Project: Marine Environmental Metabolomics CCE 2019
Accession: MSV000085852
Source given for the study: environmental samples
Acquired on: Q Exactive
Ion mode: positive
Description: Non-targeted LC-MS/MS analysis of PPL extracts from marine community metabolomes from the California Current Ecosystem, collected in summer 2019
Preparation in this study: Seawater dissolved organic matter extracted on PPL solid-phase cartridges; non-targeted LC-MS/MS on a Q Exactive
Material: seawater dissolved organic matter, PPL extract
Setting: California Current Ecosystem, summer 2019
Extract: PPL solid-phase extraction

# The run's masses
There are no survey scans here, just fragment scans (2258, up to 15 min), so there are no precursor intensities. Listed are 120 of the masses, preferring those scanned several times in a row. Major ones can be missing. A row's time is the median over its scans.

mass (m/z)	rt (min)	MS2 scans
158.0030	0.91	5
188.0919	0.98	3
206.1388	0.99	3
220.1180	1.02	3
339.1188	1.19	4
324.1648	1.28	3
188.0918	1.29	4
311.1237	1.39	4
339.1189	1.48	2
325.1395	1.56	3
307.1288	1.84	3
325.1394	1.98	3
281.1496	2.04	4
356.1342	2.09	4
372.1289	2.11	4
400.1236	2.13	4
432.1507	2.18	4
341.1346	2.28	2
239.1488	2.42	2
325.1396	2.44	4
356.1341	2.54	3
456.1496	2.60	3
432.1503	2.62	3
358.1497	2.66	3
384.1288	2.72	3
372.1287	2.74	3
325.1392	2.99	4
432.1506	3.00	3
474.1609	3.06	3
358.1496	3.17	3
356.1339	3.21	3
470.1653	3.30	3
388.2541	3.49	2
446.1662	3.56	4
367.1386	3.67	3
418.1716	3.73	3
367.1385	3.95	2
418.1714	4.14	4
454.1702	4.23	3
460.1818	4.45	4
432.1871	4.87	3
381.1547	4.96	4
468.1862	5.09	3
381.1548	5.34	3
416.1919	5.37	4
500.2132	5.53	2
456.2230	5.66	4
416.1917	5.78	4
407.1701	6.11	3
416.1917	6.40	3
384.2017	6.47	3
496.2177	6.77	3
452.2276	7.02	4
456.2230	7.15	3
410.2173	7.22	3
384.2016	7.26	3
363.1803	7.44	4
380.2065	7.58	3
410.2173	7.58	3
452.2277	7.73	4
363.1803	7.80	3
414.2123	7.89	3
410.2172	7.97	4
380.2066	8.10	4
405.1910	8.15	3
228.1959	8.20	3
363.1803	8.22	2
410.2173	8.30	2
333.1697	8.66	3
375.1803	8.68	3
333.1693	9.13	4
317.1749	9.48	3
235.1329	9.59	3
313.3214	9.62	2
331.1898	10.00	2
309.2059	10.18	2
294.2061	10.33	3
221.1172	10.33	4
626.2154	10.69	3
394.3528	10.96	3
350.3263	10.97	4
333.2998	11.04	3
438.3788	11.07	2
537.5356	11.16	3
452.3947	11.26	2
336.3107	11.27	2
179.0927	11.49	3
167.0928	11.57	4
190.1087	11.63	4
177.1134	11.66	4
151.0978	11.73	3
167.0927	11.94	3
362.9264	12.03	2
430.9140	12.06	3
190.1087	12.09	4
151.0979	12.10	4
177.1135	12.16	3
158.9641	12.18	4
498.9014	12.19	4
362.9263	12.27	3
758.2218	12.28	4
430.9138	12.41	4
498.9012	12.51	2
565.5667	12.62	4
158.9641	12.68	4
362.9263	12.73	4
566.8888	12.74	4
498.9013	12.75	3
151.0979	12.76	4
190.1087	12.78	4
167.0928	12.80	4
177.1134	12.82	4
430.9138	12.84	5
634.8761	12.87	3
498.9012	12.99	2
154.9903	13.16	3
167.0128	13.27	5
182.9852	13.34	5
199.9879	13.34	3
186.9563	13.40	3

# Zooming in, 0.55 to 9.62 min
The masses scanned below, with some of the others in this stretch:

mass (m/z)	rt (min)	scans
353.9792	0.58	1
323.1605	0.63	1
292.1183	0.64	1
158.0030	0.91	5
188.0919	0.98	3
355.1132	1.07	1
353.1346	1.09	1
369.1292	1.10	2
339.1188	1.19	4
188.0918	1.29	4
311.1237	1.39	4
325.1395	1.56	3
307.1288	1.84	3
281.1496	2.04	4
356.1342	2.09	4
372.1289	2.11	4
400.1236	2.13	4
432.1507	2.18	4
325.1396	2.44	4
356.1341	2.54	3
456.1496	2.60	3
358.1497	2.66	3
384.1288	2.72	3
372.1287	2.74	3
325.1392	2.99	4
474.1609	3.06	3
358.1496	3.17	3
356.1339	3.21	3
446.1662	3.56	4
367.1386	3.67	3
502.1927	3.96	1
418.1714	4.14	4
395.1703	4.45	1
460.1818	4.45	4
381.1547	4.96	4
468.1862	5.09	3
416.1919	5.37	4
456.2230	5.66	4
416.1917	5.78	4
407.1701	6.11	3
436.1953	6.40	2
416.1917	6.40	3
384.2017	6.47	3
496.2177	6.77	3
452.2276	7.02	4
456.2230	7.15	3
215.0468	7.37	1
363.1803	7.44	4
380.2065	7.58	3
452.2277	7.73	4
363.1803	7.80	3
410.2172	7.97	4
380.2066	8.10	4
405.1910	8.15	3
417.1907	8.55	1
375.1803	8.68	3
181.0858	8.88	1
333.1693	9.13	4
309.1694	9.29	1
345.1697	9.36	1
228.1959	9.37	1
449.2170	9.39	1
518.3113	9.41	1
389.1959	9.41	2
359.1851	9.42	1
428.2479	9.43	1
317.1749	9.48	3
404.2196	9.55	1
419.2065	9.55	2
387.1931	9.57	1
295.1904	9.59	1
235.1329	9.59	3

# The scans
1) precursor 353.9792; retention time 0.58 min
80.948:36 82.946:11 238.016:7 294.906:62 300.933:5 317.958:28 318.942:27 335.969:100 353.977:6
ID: Reads as inorganic or metal-containing ion.

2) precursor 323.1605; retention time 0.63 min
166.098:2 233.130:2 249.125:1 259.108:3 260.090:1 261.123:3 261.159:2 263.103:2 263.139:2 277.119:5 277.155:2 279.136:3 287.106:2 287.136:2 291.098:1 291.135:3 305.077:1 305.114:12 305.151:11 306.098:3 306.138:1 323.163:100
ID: Best ion formula, uncertain: C16H23N2O5+. This ion alone may not settle the call.
Fragment ions:
323.163: precursor
305.151: C16H21N2O4+
291.135: C15H19N2O4+
279.136: C14H19N2O4+
277.155: C15H21N2O3+
277.119: C14H17N2O4+
263.139: C14H19N2O3+
263.103: C13H15N2O4+
261.123: C14H17N2O3+
259.108: C14H15N2O3+
249.125: C13H17N2O3+
233.130: C13H17N2O2+

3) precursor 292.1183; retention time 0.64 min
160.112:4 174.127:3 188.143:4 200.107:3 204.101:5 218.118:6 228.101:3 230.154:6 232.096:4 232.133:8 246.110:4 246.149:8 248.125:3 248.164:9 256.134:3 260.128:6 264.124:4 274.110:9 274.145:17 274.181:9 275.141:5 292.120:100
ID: Mass differences fit H2O to 274.110, CO to 264.124, C2H2O3 to 218.118. Fragments with one fitting formula: 160.112 C11H14N+. Formula: undetermined. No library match.

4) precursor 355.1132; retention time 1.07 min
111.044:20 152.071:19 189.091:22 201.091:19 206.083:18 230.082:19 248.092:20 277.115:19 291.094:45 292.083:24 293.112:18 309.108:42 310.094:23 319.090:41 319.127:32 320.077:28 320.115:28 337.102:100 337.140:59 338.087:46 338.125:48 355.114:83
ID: C15H19N2O8+; most likely C15H18N2O8 as [M+H]+. No structure assigned. A better scan would help confirm this.
Fragment ions:
355.114: precursor
338.087: C15H16NO8+
320.077: C15H14NO7+
309.108: C14H17N2O6+
292.083: C14H14NO6+
248.092: C13H14NO4+
230.082: C13H12NO3+
206.083: C11H12NO3+
201.091: C13H13O2+
189.091: C12H13O2+
152.071: C8H10NO2+
111.044: C6H7O2+

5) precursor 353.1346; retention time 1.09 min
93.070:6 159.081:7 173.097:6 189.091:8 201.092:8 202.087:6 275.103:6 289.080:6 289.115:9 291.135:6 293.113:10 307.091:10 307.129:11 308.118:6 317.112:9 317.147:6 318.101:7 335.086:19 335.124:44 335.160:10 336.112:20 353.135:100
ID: Best ion formula, uncertain: C16H21N2O7+.
Fragment ions:
353.135: precursor
335.124: C16H19N2O6+
307.129: C15H19N2O5+
291.135: C15H19N2O4+
289.115: C12H19NO7+•
275.103: C14H15N2O4+
202.087: C12H12NO2+
201.092: C13H13O2+
189.091: C12H13O2+
173.097: C12H13O+
159.081: C11H11O+
93.070: C7H9+

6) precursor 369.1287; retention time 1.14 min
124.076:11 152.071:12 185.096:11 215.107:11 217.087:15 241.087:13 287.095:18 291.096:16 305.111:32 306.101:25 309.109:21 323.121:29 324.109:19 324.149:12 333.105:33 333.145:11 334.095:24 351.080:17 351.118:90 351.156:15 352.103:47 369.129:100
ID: Best ion formula, uncertain: C16H21N2O8+. A better scan would help confirm this.
Fragment ions:
369.129: precursor
352.103: C16H18NO8+
351.118: C16H19N2O7+
324.109: C15H18NO7+
309.109: C14H17N2O6+
305.111: C12H19NO8+•
291.096: C11H17NO8+•
241.087: C15H13O3+
217.087: C13H13O3+
215.107: C14H15O2+
185.096: C13H13O+
152.071: C8H10NO2+
124.076: C7H10NO+

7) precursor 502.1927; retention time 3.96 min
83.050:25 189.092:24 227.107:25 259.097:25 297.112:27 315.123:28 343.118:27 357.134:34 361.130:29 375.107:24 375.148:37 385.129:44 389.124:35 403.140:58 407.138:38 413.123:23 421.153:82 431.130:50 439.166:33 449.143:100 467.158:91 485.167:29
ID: C22H32NO12+; most likely C22H28O12 as [M+NH4]+. No structure assigned.
Fragment ions:
485.167: C22H29O12+
467.158: C22H27O11+
413.123: C22H21O8+
403.140: C21H23O8+
389.124: C20H21O8+
385.129: C21H21O7+
361.130: C19H21O7+
357.134: C20H21O6+
343.118: C19H19O6+
259.097: C15H15O4+
227.107: C15H15O2+
189.092: C12H13O2+
83.050: C5H7O+
Ranked candidates for C22H28O12 [M+NH4]+:
COC(=O)C12OCC34C(CC(C(C)=O)C(C)(CC(=O)O)C3C(O)C1O)OC(=O)C(OC(C)=O)C24, p=0.12
other, p=0.88

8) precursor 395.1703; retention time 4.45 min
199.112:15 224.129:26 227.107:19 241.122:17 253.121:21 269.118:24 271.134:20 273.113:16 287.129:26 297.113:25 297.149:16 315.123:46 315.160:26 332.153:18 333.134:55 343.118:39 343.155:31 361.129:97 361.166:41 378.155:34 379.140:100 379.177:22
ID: C20H27O8+; most likely C20H26O8 as [M+H]+. No structure assigned.
Fragment ions:
379.140: C19H23O8+
361.129: C19H21O7+
343.118: C19H19O6+
333.134: C18H21O6+
315.160: C19H23O4+
315.123: C18H19O5+
297.149: C19H21O3+
297.113: C18H17O4+
287.129: C17H19O4+
273.113: C16H17O4+
271.134: C17H19O3+
269.118: C17H17O3+
241.122: C16H17O2+
227.107: C15H15O2+
199.112: C14H15O+

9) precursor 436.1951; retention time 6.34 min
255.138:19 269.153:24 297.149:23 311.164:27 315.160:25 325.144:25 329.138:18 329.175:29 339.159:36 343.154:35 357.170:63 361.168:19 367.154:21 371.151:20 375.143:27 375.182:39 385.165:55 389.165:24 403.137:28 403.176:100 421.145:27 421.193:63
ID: Formula: undetermined. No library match.

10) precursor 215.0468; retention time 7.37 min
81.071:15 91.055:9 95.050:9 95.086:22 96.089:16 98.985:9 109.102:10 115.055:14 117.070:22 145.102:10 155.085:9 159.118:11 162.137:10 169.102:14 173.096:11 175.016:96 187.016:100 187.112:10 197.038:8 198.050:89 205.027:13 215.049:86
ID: C9H12O4P+; most likely C9H11O4P as [M+H]+. No structure assigned.
Fragment ions:
215.049: precursor
197.038: C9H10O3P+
187.016: C7H8O4P+
175.016: C6H8O4P+
117.070: C9H9+
115.055: C9H7+
98.985: H4O4P+
95.086: C7H11+
95.050: C6H7O+
91.055: C7H7+
81.071: C6H9+

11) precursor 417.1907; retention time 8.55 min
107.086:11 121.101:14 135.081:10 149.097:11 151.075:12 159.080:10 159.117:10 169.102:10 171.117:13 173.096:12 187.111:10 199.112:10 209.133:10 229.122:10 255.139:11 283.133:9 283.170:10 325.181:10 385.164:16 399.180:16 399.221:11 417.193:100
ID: The ion is C23H29O7+.
Fragment ions:
417.193: precursor
325.181: C21H25O3+
283.170: C19H23O2+
283.133: C18H19O3+
255.139: C17H19O2+
229.122: C15H17O2+
209.133: C16H17+
199.112: C14H15O+
187.111: C13H15O+
173.096: C12H13O+
171.117: C13H15+
169.102: C13H13+
159.117: C12H15+
159.080: C11H11O+
151.075: C9H11O2+
149.097: C10H13O+
135.081: C9H11O+
121.101: C9H13+
107.086: C8H11+

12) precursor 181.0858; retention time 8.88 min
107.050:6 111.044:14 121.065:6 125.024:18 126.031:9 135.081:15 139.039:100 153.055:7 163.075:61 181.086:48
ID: C10H13O3+; most likely C10H12O3 as [M+H]+. No structure assigned.
Fragment ions:
181.086: precursor
163.075: C10H11O2+
153.055: C8H9O3+
139.039: C7H7O3+
135.081: C9H11O+
125.024: C6H5O3+
121.065: C8H9O+
111.044: C6H7O2+
107.050: C7H7O+

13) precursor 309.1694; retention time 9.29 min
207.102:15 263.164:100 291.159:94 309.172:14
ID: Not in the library, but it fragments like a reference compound (CC(C(=O)O)=C1CCC2(C)CCC(O)C(C)C2C1=O) offset by +42.0106 = +C2H2O. Formula C17H24O5, [M+H]+. The scaffold is a hypothesis.
Fragment ions:
309.172: precursor
291.159: C17H23O4+
263.164: C16H23O3+

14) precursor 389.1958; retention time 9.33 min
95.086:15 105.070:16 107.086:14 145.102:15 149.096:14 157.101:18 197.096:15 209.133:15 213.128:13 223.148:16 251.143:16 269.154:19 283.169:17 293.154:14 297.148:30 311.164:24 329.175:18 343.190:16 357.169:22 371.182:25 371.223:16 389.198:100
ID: The ion is C22H29O6+.
Fragment ions:
389.198: precursor
343.190: C21H27O4+
329.175: C20H25O4+
311.164: C20H23O3+
297.148: C19H21O3+
293.154: C20H21O2+
269.154: C18H21O2+
251.143: C18H19O+
223.148: C17H19+
213.128: C15H17O+
209.133: C16H17+
197.096: C14H13O+
157.101: C12H13+
149.096: C10H13O+
145.102: C11H13+
107.086: C8H11+
105.070: C8H9+
95.086: C7H11+

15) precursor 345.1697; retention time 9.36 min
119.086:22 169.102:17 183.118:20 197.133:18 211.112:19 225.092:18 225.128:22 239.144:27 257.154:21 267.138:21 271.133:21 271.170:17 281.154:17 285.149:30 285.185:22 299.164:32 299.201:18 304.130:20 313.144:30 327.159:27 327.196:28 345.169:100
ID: The ion is C20H25O5+.
Fragment ions:
345.169: precursor
327.159: C20H23O4+
313.144: C19H21O4+
304.130: C17H20O5+•
299.164: C19H23O3+
285.149: C18H21O3+
281.154: C19H21O2+
271.170: C18H23O2+
271.133: C17H19O3+
267.138: C18H19O2+
257.154: C17H21O2+
239.144: C17H19O+
225.128: C16H17O+
225.092: C15H13O2+
211.112: C15H15O+
197.133: C15H17+
183.118: C14H15+
169.102: C13H13+
119.086: C9H11+

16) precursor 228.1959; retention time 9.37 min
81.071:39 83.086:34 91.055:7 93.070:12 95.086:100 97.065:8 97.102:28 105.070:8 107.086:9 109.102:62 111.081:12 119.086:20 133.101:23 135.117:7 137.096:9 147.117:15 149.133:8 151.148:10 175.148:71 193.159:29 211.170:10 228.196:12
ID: The ion is C13H26NO2+. Class: Fatty Acyls.
Fragment ions:
228.196: precursor
211.170: C13H23O2+
193.159: C13H21O+
175.148: C13H19+
151.148: C11H19+
149.133: C11H17+
147.117: C11H15+
135.117: C10H15+
133.101: C10H13+
119.086: C9H11+
111.081: C7H11O+
109.102: C8H13+
107.086: C8H11+
105.070: C8H9+
97.102: C7H13+
97.065: C6H9O+
95.086: C7H11+
93.070: C7H9+
91.055: C7H7+
83.086: C6H11+
81.071: C6H9+

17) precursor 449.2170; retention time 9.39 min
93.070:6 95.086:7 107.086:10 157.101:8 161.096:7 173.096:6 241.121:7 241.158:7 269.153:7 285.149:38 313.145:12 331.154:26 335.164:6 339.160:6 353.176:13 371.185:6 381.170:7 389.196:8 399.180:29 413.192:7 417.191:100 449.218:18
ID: C24H33O8+; most likely C24H32O8 as [M+H]+. No structure assigned.
Fragment ions:
449.218: precursor
417.191: C23H29O7+
381.170: C23H25O5+
353.176: C22H25O4+
339.160: C21H23O4+
335.164: C22H23O3+
313.145: C19H21O4+
285.149: C18H21O3+
241.158: C17H21O+
173.096: C12H13O+
161.096: C11H13O+
157.101: C12H13+
107.086: C8H11+
95.086: C7H11+
93.070: C7H9+

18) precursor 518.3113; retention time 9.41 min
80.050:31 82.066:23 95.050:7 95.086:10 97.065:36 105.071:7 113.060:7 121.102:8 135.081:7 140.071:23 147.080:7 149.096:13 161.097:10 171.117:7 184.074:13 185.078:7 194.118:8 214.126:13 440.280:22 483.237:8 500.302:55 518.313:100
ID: The ion is C29H44NO7+.
Fragment ions:
518.313: precursor
500.302: C29H42NO6+
440.280: C27H38NO4+
194.118: C11H16NO2+
171.117: C13H15+
161.097: C11H13O+
149.096: C10H13O+
147.080: C10H11O+
140.071: C7H10NO2+
135.081: C9H11O+
121.102: C9H13+
113.060: C6H9O2+
105.071: C8H9+
97.065: C6H9O+
95.086: C7H11+
95.050: C6H7O+
82.066: C5H8N+
80.050: C5H6N+

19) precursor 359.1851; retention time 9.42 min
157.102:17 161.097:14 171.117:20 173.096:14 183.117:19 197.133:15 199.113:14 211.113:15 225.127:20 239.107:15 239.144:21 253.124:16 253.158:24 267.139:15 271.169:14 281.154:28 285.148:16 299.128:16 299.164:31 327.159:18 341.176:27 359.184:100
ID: The ion is C21H27O5+.
Fragment ions:
359.184: precursor
341.176: C21H25O4+
327.159: C20H23O4+
299.164: C19H23O3+
299.128: C18H19O4+
285.148: C18H21O3+
281.154: C19H21O2+
271.169: C18H23O2+
267.139: C18H19O2+
253.124: C17H17O2+
239.144: C17H19O+
239.107: C16H15O2+
225.127: C16H17O+
211.113: C15H15O+
199.113: C14H15O+
197.133: C15H17+
183.117: C14H15+
173.096: C12H13O+
171.117: C13H15+
161.097: C11H13O+
157.102: C12H13+

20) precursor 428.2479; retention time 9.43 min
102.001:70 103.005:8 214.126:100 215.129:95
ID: Best ion formula, uncertain: C23H34N5OS+.
Fragment ions:
215.129: C12H15N4+
214.126: C11H20NOS+
102.001: C3H4NOS+

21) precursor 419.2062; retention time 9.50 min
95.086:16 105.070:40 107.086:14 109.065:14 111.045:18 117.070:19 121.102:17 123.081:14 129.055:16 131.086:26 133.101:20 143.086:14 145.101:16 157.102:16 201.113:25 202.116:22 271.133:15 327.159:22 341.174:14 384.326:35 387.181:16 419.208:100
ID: C23H31O7+; most likely C23H30O7 as [M+H]+. No structure assigned.
Fragment ions:
419.208: precursor
387.181: C22H27O6+
327.159: C20H23O4+
271.133: C17H19O3+
201.113: C10H17O4+
157.102: C12H13+
145.101: C11H13+
143.086: C11H11+
133.101: C10H13+
131.086: C10H11+
129.055: C6H9O3+
123.081: C8H11O+
121.102: C9H13+
117.070: C9H9+
111.045: C6H7O2+
109.065: C7H9O+
107.086: C8H11+
105.070: C8H9+
95.086: C7H11+

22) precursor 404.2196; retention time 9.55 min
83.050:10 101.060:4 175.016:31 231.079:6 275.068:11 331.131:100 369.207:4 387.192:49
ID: Reads as metal adduct ion.

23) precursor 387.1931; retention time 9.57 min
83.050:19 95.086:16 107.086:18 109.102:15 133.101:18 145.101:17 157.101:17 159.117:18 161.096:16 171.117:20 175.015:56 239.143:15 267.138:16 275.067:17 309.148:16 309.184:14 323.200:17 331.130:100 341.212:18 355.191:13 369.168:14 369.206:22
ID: Best ion formula, uncertain: C21H32KO4+. A better scan would help confirm this.

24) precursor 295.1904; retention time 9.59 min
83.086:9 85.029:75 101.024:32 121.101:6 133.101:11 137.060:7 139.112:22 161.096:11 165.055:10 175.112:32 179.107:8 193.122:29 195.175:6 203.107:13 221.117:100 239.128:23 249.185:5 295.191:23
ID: C17H27O4+; most likely C17H26O4 as [M+H]+. No structure assigned.
Fragment ions:
295.191: precursor
249.185: C16H25O2+
239.128: C13H19O4+
221.117: C13H17O3+
195.175: C13H23O+
193.122: C12H17O2+
179.107: C11H15O2+
175.112: C12H15O+
165.055: C9H9O3+
161.096: C11H13O+
139.112: C9H15O+
137.060: C8H9O2+
133.101: C10H13+
121.101: C9H13+
101.024: C4H5O3+
85.029: C4H5O2+
83.086: C6H11+

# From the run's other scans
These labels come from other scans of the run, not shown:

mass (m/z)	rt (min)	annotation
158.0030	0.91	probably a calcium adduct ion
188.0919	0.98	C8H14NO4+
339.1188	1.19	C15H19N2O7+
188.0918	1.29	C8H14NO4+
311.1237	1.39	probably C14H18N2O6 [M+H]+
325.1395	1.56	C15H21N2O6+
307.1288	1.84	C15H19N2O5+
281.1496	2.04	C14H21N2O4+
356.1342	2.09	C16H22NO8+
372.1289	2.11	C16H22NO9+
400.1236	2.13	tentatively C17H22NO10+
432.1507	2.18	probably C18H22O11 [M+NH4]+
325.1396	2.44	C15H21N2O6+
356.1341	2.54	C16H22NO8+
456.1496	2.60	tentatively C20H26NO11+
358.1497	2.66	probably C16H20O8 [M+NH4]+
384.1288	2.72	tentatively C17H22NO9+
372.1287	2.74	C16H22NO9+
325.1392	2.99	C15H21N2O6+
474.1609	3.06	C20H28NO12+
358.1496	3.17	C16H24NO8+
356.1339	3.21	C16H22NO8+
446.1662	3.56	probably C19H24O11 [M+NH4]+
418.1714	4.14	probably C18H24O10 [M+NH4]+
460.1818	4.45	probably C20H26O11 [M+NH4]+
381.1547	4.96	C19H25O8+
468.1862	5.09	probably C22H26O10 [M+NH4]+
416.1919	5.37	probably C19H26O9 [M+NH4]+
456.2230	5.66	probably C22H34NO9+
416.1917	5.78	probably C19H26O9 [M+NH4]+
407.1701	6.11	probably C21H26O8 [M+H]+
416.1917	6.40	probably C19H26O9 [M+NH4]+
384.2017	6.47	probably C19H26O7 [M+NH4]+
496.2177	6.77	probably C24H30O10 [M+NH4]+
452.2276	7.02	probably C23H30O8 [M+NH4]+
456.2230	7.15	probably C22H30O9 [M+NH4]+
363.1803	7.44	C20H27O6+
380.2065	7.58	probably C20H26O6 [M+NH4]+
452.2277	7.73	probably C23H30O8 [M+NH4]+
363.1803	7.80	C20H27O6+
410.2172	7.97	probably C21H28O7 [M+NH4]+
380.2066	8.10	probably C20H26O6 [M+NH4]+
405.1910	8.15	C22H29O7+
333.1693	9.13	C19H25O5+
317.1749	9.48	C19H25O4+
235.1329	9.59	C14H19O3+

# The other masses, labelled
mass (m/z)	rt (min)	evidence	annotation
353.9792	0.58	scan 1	probably an inorganic or metal-containing ion
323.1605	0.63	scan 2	tentatively C16H23N2O5+
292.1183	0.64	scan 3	unlabelled
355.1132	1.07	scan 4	probably C15H18N2O8 [M+H]+
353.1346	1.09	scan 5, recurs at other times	tentatively C16H21N2O7+ (perhaps background, or a peak's tail)
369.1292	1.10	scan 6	tentatively C16H21N2O8+
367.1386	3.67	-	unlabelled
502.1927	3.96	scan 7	probably C22H28O12 [M+NH4]+
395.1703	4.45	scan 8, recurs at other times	probably C20H26O8 [M+H]+ (perhaps background, or a peak's tail)
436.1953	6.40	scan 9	unlabelled
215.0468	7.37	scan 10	probably C9H11O4P [M+H]+
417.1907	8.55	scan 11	C23H29O7+
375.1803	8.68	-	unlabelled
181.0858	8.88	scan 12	probably C10H12O3 [M+H]+
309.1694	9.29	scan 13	probably C17H24O5 [M+H]+
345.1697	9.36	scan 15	C20H25O5+
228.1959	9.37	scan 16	C13H26NO2+
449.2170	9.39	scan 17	probably C24H32O8 [M+H]+
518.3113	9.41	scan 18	C29H44NO7+
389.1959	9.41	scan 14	C22H29O6+
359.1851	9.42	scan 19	C21H27O5+
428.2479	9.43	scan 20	tentatively C23H34N5OS+
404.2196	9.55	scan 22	probably a metal adduct ion
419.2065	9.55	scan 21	probably C23H30O7 [M+H]+
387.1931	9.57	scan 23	tentatively C21H32KO4+
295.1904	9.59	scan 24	probably C17H26O4 [M+H]+